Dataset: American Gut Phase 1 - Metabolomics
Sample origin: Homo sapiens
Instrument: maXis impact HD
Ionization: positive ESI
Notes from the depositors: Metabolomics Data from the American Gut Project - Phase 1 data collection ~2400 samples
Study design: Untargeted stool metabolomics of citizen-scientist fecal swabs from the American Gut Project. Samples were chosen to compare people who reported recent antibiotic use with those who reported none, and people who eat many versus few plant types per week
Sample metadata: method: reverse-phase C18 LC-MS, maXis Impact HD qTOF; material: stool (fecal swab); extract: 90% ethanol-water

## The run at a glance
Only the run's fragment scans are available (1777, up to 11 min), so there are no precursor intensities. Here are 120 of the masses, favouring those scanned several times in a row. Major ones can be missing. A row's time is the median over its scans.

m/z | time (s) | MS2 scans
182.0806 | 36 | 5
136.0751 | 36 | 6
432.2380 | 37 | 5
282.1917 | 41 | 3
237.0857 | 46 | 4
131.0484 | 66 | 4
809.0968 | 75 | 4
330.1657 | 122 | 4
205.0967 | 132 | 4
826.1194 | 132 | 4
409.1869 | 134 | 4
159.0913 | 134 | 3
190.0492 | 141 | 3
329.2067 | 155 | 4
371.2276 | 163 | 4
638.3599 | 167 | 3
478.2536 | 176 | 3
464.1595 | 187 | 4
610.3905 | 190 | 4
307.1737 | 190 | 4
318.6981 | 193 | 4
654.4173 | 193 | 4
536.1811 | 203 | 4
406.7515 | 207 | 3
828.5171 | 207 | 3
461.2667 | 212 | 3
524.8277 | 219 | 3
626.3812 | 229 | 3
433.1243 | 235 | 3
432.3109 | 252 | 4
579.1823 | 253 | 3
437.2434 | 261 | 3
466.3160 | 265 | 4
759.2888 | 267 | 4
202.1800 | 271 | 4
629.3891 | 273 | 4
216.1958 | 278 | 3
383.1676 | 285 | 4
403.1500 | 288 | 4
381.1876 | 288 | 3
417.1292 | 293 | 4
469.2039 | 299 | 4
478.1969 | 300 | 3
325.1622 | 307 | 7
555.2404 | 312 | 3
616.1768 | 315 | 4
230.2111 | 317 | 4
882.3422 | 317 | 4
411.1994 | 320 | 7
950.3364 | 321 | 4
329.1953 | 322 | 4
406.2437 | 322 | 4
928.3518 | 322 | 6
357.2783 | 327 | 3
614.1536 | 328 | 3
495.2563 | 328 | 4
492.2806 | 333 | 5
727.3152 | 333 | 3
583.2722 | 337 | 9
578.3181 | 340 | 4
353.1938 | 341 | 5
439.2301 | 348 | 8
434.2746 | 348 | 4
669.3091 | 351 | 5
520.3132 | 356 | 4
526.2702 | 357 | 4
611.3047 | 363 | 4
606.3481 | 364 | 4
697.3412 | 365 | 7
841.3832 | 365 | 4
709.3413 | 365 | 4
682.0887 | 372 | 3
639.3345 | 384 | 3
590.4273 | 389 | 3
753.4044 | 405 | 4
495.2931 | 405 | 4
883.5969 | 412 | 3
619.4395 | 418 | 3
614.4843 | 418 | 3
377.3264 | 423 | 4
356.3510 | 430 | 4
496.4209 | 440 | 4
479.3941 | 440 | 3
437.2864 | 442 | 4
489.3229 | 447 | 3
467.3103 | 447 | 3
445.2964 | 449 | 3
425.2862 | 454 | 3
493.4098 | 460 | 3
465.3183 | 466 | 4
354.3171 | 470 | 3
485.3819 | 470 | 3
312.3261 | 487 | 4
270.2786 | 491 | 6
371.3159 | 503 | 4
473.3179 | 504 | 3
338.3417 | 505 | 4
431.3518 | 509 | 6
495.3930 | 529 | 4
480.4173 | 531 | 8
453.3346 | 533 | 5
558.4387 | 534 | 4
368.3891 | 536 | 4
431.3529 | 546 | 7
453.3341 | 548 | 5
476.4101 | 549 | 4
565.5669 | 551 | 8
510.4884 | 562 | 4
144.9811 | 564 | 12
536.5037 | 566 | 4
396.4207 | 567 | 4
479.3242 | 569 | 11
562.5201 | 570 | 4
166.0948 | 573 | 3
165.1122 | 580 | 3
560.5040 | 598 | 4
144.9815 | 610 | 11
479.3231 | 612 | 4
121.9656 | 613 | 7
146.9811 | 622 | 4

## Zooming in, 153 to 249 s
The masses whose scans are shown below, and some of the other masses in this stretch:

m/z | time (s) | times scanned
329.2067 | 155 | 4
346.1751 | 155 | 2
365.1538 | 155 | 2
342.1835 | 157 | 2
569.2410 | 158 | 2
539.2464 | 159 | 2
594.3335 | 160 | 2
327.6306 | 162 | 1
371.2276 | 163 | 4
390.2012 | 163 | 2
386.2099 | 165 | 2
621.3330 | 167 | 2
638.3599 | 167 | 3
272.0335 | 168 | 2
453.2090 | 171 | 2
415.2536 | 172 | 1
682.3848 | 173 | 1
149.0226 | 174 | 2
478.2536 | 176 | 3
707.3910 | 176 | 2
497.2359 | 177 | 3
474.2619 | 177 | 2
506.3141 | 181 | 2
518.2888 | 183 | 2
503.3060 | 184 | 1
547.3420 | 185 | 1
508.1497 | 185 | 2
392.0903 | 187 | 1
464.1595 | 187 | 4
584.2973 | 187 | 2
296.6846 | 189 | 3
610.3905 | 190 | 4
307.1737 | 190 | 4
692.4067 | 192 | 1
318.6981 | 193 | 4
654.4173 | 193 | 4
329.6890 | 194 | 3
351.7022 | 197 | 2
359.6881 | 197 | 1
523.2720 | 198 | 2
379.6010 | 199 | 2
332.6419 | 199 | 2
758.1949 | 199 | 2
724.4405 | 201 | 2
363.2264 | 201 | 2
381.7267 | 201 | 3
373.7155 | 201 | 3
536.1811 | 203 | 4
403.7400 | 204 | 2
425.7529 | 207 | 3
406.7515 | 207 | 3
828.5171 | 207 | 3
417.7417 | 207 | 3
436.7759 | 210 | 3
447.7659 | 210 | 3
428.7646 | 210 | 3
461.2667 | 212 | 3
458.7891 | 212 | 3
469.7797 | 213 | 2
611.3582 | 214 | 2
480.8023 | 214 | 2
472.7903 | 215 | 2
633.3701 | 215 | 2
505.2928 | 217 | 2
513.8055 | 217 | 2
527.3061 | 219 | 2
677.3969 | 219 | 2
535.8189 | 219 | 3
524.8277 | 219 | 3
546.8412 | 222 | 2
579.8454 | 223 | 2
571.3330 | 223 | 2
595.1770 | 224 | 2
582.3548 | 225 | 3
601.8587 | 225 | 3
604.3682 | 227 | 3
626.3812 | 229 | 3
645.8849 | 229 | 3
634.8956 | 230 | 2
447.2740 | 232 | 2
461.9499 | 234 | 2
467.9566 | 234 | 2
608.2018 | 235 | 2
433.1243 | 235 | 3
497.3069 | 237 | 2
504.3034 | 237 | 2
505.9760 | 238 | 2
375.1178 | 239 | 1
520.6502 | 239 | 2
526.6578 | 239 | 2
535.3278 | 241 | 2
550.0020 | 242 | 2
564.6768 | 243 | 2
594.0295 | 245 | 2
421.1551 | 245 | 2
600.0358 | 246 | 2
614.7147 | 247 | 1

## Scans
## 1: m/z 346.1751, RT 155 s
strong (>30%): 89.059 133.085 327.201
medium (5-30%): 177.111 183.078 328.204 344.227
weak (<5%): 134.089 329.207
Best ion formula, uncertain: C18H24N3O4+. Another ion of the same compound would help confirm this. Confidence 0.57.
Assigned peaks: m/z 183.078 C11H9N3+•

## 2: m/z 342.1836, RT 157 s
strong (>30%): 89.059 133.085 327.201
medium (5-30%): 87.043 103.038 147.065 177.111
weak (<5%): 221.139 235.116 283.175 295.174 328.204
Likely magnesium adduct ion: MgC18H28N3S+. Confidence 0.64.

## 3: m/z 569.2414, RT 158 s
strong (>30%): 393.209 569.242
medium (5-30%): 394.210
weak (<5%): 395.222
Likely formula C22H42O15 ([M+Na]+, ion C22H42NaO15+). A better scan would help confirm this. Confidence 0.77.
Possible structures for C22H42O15 [M+Na]+ (probability): O=C(O)C1OC(OCCOCCOCCOCCOCCOCCOCCOCCO)C(O)C(O)C1O (in silico): 0.11 | none of these: 0.89

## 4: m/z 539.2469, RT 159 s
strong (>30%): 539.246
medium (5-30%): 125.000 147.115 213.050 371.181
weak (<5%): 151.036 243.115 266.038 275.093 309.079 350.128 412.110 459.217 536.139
Fragments with one fitting formula: 147.115 C11H15+. No confident formula. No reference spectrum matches.

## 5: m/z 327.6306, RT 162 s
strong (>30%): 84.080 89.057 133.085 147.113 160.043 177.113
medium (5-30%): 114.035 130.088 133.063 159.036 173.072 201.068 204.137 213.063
Fragments with one fitting formula: 84.080 C5H10N+. No confident formula. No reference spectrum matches.

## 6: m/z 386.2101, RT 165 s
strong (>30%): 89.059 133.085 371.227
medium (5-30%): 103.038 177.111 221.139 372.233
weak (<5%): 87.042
Fragments with one fitting formula: 103.038 C4H7O3+, 89.059 C4H9O2+. No confident formula. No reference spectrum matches.

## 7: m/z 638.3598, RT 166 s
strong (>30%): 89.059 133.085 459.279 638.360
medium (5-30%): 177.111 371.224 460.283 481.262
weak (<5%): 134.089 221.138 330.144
Likely formula C26H52O16 ([M+NH4]+, ion C26H56NO16+). Confidence 0.97. Likely class: Organooxygen compounds.
Assigned peaks: m/z 89.059 C4H9O2+ | m/z 133.085 C6H13O3+ | m/z 221.138 C10H21O5+ | m/z 371.224 C16H35O9+ | m/z 459.279 C20H43O11+ (loss of C6H13NO5) | m/z 638.360 C26H56NO16+ precursor
Possible structures for C26H52O16 [M+NH4]+ (probability): OCCOCCOCCOCCOCCOCCOCCOCCOCCOCCOC1OC(CO)C(O)C(O)C1O (in silico): 0.21 | none of these: 0.79

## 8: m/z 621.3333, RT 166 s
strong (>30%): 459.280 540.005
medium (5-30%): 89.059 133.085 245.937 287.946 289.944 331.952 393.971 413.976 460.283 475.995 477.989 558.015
Elutes with scan 7, and the two masses fit one molecule, C26H52O16, as [M+NH4]+ there and [M+H]+ here. So this ion is probably C26H53O16+.

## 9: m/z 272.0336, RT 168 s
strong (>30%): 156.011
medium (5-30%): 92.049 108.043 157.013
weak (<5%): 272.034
Tentative formulas, best first: C9H10N3O5S+ 0.86. Top candidate: [M+H]+ of C9H9N3O5S. Under C9H10N3O5S+: assigned product ions: 156.011 C6H6NO2S+, 108.043 C6H6NO+, 92.049 C6H6N+. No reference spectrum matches.

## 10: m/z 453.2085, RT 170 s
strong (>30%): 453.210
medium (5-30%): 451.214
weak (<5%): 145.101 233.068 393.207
Best ion formula, uncertain: C18H38KO10+. Another ion of the same compound would help confirm this.

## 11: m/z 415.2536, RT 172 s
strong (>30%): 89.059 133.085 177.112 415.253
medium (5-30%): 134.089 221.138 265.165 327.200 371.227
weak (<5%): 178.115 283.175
Putatively Nonaethylene glycol (C18H38O10, [M+H]+): OCCOCCOCCOCCOCCOCCOCCOCCOCCO. (Organic oxygen compounds / Organooxygen compounds).
Assigned peaks: m/z 89.059 C4H9O2+ from *CCOCCO | m/z 133.085 C6H13O3+ from *CCOCCOCCO | m/z 221.138 C10H21O5+ from *CCOCCOCCOCCOCCO | m/z 265.165 C12H25O6+ from *CCOCCOCCOCCOCCOCCO | m/z 283.175 C12H27O7+ from *OCCOCCOCCOCCOCCOCCO | m/z 327.200 C14H31O8+ from *OCCOCCOCCOCCOCCOCCOCCO | m/z 371.227 C16H35O9+ (loss of C2H4O) | m/z 415.253 C18H39O10+ precursor

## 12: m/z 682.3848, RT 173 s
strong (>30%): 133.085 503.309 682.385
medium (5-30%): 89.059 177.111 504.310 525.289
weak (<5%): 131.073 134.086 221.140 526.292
Ion formula C28H60NO17+; adduct and structure open. Confidence 0.95. Likely class: Organooxygen compounds.
Assigned peaks: m/z 89.059 C4H9O2+ | m/z 133.085 C6H13O3+ | m/z 503.309 C25H45NO9+• | m/z 682.385 C28H60NO17+ precursor

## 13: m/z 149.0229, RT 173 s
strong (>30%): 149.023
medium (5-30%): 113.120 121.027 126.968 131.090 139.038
Ion formula C8H5O3+; adduct and structure open.

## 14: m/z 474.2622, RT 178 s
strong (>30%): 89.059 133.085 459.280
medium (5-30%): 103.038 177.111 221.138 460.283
Fragments with one fitting formula: 103.038 C4H7O3+, 89.059 C4H9O2+. No confident formula. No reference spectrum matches.

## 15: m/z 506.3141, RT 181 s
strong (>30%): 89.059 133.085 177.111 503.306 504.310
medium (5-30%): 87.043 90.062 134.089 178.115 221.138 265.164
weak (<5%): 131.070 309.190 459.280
Fragments with one fitting formula: 89.059 C4H9O2+, 87.043 C4H7O2+. No confident formula. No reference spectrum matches.

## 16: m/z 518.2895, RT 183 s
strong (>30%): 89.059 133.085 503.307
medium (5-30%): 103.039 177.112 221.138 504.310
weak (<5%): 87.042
Fragments with one fitting formula: 103.039 C4H7O3+, 89.059 C4H9O2+. No confident formula. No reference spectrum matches.

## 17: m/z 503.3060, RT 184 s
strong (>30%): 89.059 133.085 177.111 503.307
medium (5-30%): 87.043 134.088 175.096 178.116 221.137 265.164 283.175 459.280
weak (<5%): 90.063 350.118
undecaethylene glycol, C22H46O12, [M+H]+, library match (level 2). SMILES OCCOCCOCCOCCOCCOCCOCCOCCOCCOCCOCCO.
Assigned peaks: m/z 87.043 C4H7O2+ | m/z 89.059 C4H9O2+ from *CCOCCO | m/z 133.085 C6H13O3+ from *CCOCCOCCO | m/z 175.096 C8H15O4+ | m/z 221.137 C10H21O5+ from *CCOCCOCCOCCOCCO | m/z 265.164 C12H25O6+ from *CCOCCOCCOCCOCCOCCO | m/z 283.175 C12H27O7+ from *OCCOCCOCCOCCOCCOCCO | m/z 503.307 C22H47O12+ precursor

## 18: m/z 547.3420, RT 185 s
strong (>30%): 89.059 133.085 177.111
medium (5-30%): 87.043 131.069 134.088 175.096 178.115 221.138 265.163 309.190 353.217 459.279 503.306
Fragments with one fitting formula: 89.059 C4H9O2+, 87.043 C4H7O2+. No confident formula. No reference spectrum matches.

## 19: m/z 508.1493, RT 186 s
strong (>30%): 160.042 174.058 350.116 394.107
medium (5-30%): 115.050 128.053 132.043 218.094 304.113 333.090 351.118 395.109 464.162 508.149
Likely formula C21H25N5O8S ([M+H]+, ion C21H26N5O8S+). Confidence 0.99.
Assigned peaks: m/z 115.050 C4H7N2O2+ | m/z 128.053 C6H10NS+ | m/z 132.043 C8H6NO+ | m/z 160.042 C6H10NO2S+ | m/z 174.058 C7H12NO2S+ | m/z 218.094 C8H16N3O2S+ | m/z 508.149 C21H26N5O8S+ precursor
Possible structures for C21H25N5O8S [M+H]+ (probability): CC1(C)SC(C(NC(=O)C(NC(=O)N2CCNC(=O)C2=O)c2ccccc2)C(=O)O)NC1C(=O)O (in silico): 0.13 | none of these: 0.87

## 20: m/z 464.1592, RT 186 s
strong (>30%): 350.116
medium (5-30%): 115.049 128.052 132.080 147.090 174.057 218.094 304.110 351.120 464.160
Likely formula C20H25N5O6S ([M+H]+, ion C20H26N5O6S+). Confidence 0.97. Likely class: Carboxylic acids and derivatives.
Assigned peaks: m/z 115.049 C4H7N2O2+ | m/z 128.052 C6H10NS+ | m/z 132.080 C9H10N+ | m/z 147.090 C9H11N2+ | m/z 174.057 C7H12NO2S+ | m/z 218.094 C8H16N3O2S+ | m/z 304.110 C15H18N3O2S+ (loss of C5H8N2O4) | m/z 350.116 C16H20N3O4S+ (loss of C4H6N2O2) | m/z 464.160 C20H26N5O6S+ precursor
Possible structures for C20H25N5O6S [M+H]+ (probability): CC1(C)SC(CNC(=O)C(NC(=O)N2CCNC(=O)C2=O)c2ccccc2)NC1C(=O)O (in silico): 0.19 | none of these: 0.81

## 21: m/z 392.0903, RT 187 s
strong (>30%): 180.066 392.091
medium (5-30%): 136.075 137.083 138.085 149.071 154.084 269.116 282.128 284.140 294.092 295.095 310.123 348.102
Best ion formula, uncertain: C17H18N3O6S+.

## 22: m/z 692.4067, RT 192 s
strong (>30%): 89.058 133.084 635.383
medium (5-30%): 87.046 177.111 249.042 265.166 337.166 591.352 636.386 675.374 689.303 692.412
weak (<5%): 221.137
Likely formula C30H58O16 ([M+NH4]+, ion C30H62NO16+). A better scan would help confirm this. Confidence 0.83.
Assigned peaks: m/z 221.137 C10H21O5+ | m/z 591.352 C26H55O14+ (loss of C4H7NO2) | m/z 635.383 C28H59O15+ (loss of C2H3NO) | m/z 675.374 C30H59O16+ (loss of NH3)
Possible structures for C30H58O16 [M+NH4]+ (probability): OCCOCCOCCOCCOCCOCCOC1COC2C(OCCOCCOCCOCCOCCOCCO)COC12 (in silico): 0.07 | O=C(O)CCCCC(=O)OCCOCCOCCOCCOCCOCCOCCOCCOCCOCCOCCOCCO: 0.03 | O=C(CCCCC(=O)OCCOCCOCCOCCOCCOCCO)OCCOCCOCCOCCOCCOCCO (in silico): 0.03 | none of these: 0.87

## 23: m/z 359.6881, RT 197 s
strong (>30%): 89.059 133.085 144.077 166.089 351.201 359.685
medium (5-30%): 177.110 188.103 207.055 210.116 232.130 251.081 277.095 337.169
Fragments with one fitting formula: 133.085 C6H13O3+, 89.059 C4H9O2+. No confident formula. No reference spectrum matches.

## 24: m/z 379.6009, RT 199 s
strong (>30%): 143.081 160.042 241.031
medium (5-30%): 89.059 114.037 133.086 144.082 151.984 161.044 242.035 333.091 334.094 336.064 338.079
Fragments with one fitting formula: 133.086 C6H13O3+, 89.059 C4H9O2+. No confident formula. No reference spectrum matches.

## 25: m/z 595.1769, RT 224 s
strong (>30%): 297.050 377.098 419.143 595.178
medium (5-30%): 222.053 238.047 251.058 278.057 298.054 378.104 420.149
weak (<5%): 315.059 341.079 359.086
Precursor loses C6H8O6 to 419.143. Tentative formulas, best first: C26H31N2O14+ 0.09. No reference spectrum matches.

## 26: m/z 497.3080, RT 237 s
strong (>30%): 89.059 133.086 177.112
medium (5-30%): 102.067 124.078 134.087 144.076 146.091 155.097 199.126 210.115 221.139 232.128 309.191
Best ion formula, uncertain: C27H45O8+. A better scan would help confirm this. Confidence 0.71.

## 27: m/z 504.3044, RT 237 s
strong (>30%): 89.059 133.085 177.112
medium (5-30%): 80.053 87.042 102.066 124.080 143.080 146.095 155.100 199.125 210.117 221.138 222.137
Best ion formula, uncertain: C21H46NO12+. A better scan would help confirm this. Confidence 0.69.
Assigned peaks: m/z 89.059 C4H9O2+ | m/z 133.085 C6H13O3+ | m/z 221.138 C10H21O5+

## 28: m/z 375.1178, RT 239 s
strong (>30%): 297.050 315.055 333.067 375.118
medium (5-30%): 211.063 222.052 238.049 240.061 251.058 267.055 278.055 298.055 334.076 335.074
Likely formula C18H18N2O7 ([M+H]+, ion C18H19N2O7+). Confidence 0.75.
Assigned peaks: m/z 222.052 C14H8NO2+ (loss of C4H11NO5) | m/z 238.049 C14H8NO3+ (loss of C4H11NO4) | m/z 240.061 C11H12O6+• | m/z 251.058 C15H9NO3+• | m/z 278.055 C17H10O4+• | m/z 297.050 C15H9N2O5+ | m/z 334.076 C15H14N2O7+• | m/z 375.118 C18H19N2O7+ precursor
Possible structures for C18H18N2O7 [M+H]+ (probability): CCOC(=O)c1c(C)nc(CO)c(C(=O)OC)c1-c1cccc([N+](=O)[O-])c1 (in silico): 0.11 | CCOC(=O)c1c(CO)nc(C)c(C(=O)OC)c1-c1ccccc1[N+](=O)[O-] (in silico): 0.08 | none of these: 0.81

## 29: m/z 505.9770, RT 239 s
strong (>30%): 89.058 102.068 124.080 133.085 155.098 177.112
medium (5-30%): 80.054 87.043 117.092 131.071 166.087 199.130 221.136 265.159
Fragments with one fitting formula: 89.058 C4H9O2+, 87.043 C4H7O2+. No confident formula. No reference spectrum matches.

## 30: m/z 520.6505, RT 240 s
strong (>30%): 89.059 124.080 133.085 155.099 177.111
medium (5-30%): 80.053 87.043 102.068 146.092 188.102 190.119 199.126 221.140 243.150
Fragments with one fitting formula: 89.059 C4H9O2+, 87.043 C4H7O2+. No confident formula. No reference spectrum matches.

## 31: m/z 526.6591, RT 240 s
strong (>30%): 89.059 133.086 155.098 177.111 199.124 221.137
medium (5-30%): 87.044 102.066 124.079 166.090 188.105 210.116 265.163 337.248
Fragments with one fitting formula: 133.086 C6H13O3+, 89.059 C4H9O2+, 87.044 C4H7O2+. No confident formula. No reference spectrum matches.

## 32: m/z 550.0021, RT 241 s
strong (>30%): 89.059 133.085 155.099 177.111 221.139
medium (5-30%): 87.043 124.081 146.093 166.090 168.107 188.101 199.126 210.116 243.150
Fragments with one fitting formula: 89.059 C4H9O2+, 87.043 C4H7O2+. No confident formula. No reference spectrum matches.

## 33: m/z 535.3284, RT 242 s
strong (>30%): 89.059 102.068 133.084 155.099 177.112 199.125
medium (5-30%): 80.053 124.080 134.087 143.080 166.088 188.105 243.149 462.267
Fragments with one fitting formula: 143.080 C6H11N2O2+, 89.059 C4H9O2+. No confident formula. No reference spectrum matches.

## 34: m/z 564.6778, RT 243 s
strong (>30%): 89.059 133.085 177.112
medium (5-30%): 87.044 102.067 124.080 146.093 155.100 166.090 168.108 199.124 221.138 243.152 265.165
Fragments with one fitting formula: 89.059 C4H9O2+, 87.044 C4H7O2+. No confident formula. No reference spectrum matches.

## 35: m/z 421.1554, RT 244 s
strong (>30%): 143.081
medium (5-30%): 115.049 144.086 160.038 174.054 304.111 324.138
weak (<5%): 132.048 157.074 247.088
Best ion formula, uncertain: C22H22ClN6O+. A better scan would help confirm this.

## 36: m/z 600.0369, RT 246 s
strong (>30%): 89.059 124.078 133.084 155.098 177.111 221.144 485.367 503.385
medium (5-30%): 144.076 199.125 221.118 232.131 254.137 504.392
Fragments with one fitting formula: 144.076 C5H10N3O2+, 89.059 C4H9O2+. No confident formula. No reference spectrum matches.

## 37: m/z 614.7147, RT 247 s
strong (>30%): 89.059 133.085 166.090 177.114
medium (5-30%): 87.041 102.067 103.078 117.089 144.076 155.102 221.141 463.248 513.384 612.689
Fragments with one fitting formula: 144.076 C5H10N3O2+, 89.059 C4H9O2+. No confident formula. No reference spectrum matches.

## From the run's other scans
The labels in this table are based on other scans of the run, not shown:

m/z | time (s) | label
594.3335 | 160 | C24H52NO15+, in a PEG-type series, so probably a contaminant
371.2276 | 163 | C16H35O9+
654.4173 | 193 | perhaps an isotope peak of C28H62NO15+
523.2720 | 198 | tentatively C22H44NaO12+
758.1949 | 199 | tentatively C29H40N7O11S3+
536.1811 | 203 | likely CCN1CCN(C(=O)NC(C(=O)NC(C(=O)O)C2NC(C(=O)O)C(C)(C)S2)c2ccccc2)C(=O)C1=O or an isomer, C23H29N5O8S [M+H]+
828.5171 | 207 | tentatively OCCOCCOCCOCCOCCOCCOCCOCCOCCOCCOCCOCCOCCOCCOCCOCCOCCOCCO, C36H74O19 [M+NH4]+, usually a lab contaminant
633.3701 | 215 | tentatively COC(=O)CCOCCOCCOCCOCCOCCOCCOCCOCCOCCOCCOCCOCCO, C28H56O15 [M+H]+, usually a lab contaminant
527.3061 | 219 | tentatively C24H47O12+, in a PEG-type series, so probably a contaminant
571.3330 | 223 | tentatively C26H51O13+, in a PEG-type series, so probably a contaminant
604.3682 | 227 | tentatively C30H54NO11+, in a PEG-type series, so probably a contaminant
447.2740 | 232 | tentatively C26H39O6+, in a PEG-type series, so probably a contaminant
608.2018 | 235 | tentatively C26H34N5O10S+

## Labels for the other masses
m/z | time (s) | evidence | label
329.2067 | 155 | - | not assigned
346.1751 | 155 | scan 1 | tentatively C18H24N3O4+
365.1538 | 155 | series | probably a PEG-type polymer or detergent, in a series with steps of C2H4O
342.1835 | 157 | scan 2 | probably a magnesium adduct ion
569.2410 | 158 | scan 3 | probably C22H42O15 [M+Na]+
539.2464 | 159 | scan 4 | not assigned
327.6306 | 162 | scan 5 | not assigned
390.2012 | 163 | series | probably a PEG-type polymer or detergent, in a series with steps of C2H4O
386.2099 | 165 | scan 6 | not assigned
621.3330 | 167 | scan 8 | probably C26H52O16 [M+H]+
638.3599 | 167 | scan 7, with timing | probably [M+NH4]+ of the molecule that gives 621.3330 (C26H52O16)
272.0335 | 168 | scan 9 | not assigned
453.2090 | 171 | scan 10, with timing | probably [M+K]+ of the molecule that gives 415.2536 (putatively Nonaethylene glycol), usually a lab contaminant
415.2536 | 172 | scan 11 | putatively Nonaethylene glycol, C18H38O10 [M+H]+, usually a lab contaminant
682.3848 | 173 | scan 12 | C28H60NO17+, in a PEG-type series, so probably a contaminant
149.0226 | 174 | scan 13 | probably C8H5O3+
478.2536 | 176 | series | probably a PEG-type polymer or detergent, in a series with steps of C2H4O
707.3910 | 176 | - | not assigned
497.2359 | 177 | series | probably a PEG-type polymer or detergent, in a series with steps of C2H4O
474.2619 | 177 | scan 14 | not assigned
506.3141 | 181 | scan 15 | not assigned
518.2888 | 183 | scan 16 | not assigned
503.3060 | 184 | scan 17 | putatively undecaethylene glycol, C22H46O12 [M+H]+, usually a lab contaminant
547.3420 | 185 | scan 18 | not assigned
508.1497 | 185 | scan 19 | probably C21H25N5O8S [M+H]+
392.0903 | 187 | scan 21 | tentatively C17H18N3O6S+
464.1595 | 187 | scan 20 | probably C20H25N5O6S [M+H]+
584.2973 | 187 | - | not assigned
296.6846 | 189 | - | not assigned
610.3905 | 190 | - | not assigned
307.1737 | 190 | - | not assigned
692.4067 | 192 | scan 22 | probably C30H58O16 [M+NH4]+
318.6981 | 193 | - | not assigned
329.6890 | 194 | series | probably a PEG-type polymer or detergent, in a series with steps of C2H4O
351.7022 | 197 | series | probably a PEG-type polymer or detergent, in a series with steps of C2H4O
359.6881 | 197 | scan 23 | not assigned
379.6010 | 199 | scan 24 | not assigned
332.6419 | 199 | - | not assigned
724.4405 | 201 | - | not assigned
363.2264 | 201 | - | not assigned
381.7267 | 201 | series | probably a PEG-type polymer or detergent, in a series with steps of C2H4O
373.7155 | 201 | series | probably a PEG-type polymer or detergent, in a series with steps of C2H4O
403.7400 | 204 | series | probably a PEG-type polymer or detergent, in a series with steps of C2H4O
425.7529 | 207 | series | probably a PEG-type polymer or detergent, in a series with steps of C2H4O
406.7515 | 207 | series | probably a PEG-type polymer or detergent, in a series with steps of C2H4O
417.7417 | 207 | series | probably a PEG-type polymer or detergent, in a series with steps of C2H4O
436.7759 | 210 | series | probably a PEG-type polymer or detergent, in a series with steps of C2H4O
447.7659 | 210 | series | probably a PEG-type polymer or detergent, in a series with steps of C2H4O
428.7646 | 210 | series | probably a PEG-type polymer or detergent, in a series with steps of C2H4O
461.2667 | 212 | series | probably a PEG-type polymer or detergent, in a series with steps of C2H4O
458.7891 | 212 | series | probably a PEG-type polymer or detergent, in a series with steps of C2H4O
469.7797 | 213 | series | probably a PEG-type polymer or detergent, in a series with steps of C2H4O
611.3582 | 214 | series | probably a PEG-type polymer or detergent, in a series with steps of C2H4O
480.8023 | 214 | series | probably a PEG-type polymer or detergent, in a series with steps of C2H4O
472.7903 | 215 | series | probably a PEG-type polymer or detergent, in a series with steps of C2H4O
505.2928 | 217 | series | probably a PEG-type polymer or detergent, in a series with steps of C2H4O
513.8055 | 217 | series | probably a PEG-type polymer or detergent, in a series with steps of C2H4O
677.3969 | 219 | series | probably a PEG-type polymer or detergent, in a series with steps of C2H4O
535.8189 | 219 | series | probably a PEG-type polymer or detergent, in a series with steps of C2H4O
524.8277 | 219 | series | probably a PEG-type polymer or detergent, in a series with steps of C2H4O
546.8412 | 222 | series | probably a PEG-type polymer or detergent, in a series with steps of C2H4O
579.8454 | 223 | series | probably a PEG-type polymer or detergent, in a series with steps of C2H4O
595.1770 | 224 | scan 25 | not assigned
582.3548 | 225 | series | probably a PEG-type polymer or detergent, in a series with steps of C2H4O
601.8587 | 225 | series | probably a PEG-type polymer or detergent, in a series with steps of C2H4O
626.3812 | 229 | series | probably a PEG-type polymer or detergent, in a series with steps of C2H4O
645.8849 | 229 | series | probably a PEG-type polymer or detergent, in a series with steps of C2H4O
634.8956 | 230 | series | probably a PEG-type polymer or detergent, in a series with steps of C2H4O
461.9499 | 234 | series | probably a PEG-type polymer or detergent, in a series with steps of C2H4O
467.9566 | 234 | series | probably a PEG-type polymer or detergent, in a series with steps of C2H4O
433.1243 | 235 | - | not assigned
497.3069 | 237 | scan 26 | tentatively C27H45O8+, in a PEG-type series, so probably a contaminant
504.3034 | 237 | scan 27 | tentatively C21H46NO12+, in a PEG-type series, so probably a contaminant
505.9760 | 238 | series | probably a PEG-type polymer or detergent, in a series with steps of C2H4O
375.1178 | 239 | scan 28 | probably C18H18N2O7 [M+H]+
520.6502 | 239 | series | probably a PEG-type polymer or detergent, in a series with steps of C2H4O
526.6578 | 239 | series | probably a PEG-type polymer or detergent, in a series with steps of C2H4O
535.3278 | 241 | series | probably a PEG-type polymer or detergent, in a series with steps of C2H4O
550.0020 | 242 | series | probably a PEG-type polymer or detergent, in a series with steps of C2H4O
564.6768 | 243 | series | probably a PEG-type polymer or detergent, in a series with steps of C2H4O
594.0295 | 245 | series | probably a PEG-type polymer or detergent, in a series with steps of C2H4O
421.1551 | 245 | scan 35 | tentatively C22H22ClN6O+
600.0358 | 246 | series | probably a PEG-type polymer or detergent, in a series with steps of C2H4O
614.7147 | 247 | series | probably a PEG-type polymer or detergent, in a series with steps of C2H4O

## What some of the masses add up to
- At 167 s, 2 masses probably come from one molecule, C26H52O16: 621.3330 [M+H]+ and 638.3599 [M+NH4]+.
- At 172 s, 2 masses probably come from one molecule, putatively Nonaethylene glycol (C18H38O10), usually a lab contaminant: 415.2536 [M+H]+ and 453.2090 [M+K]+.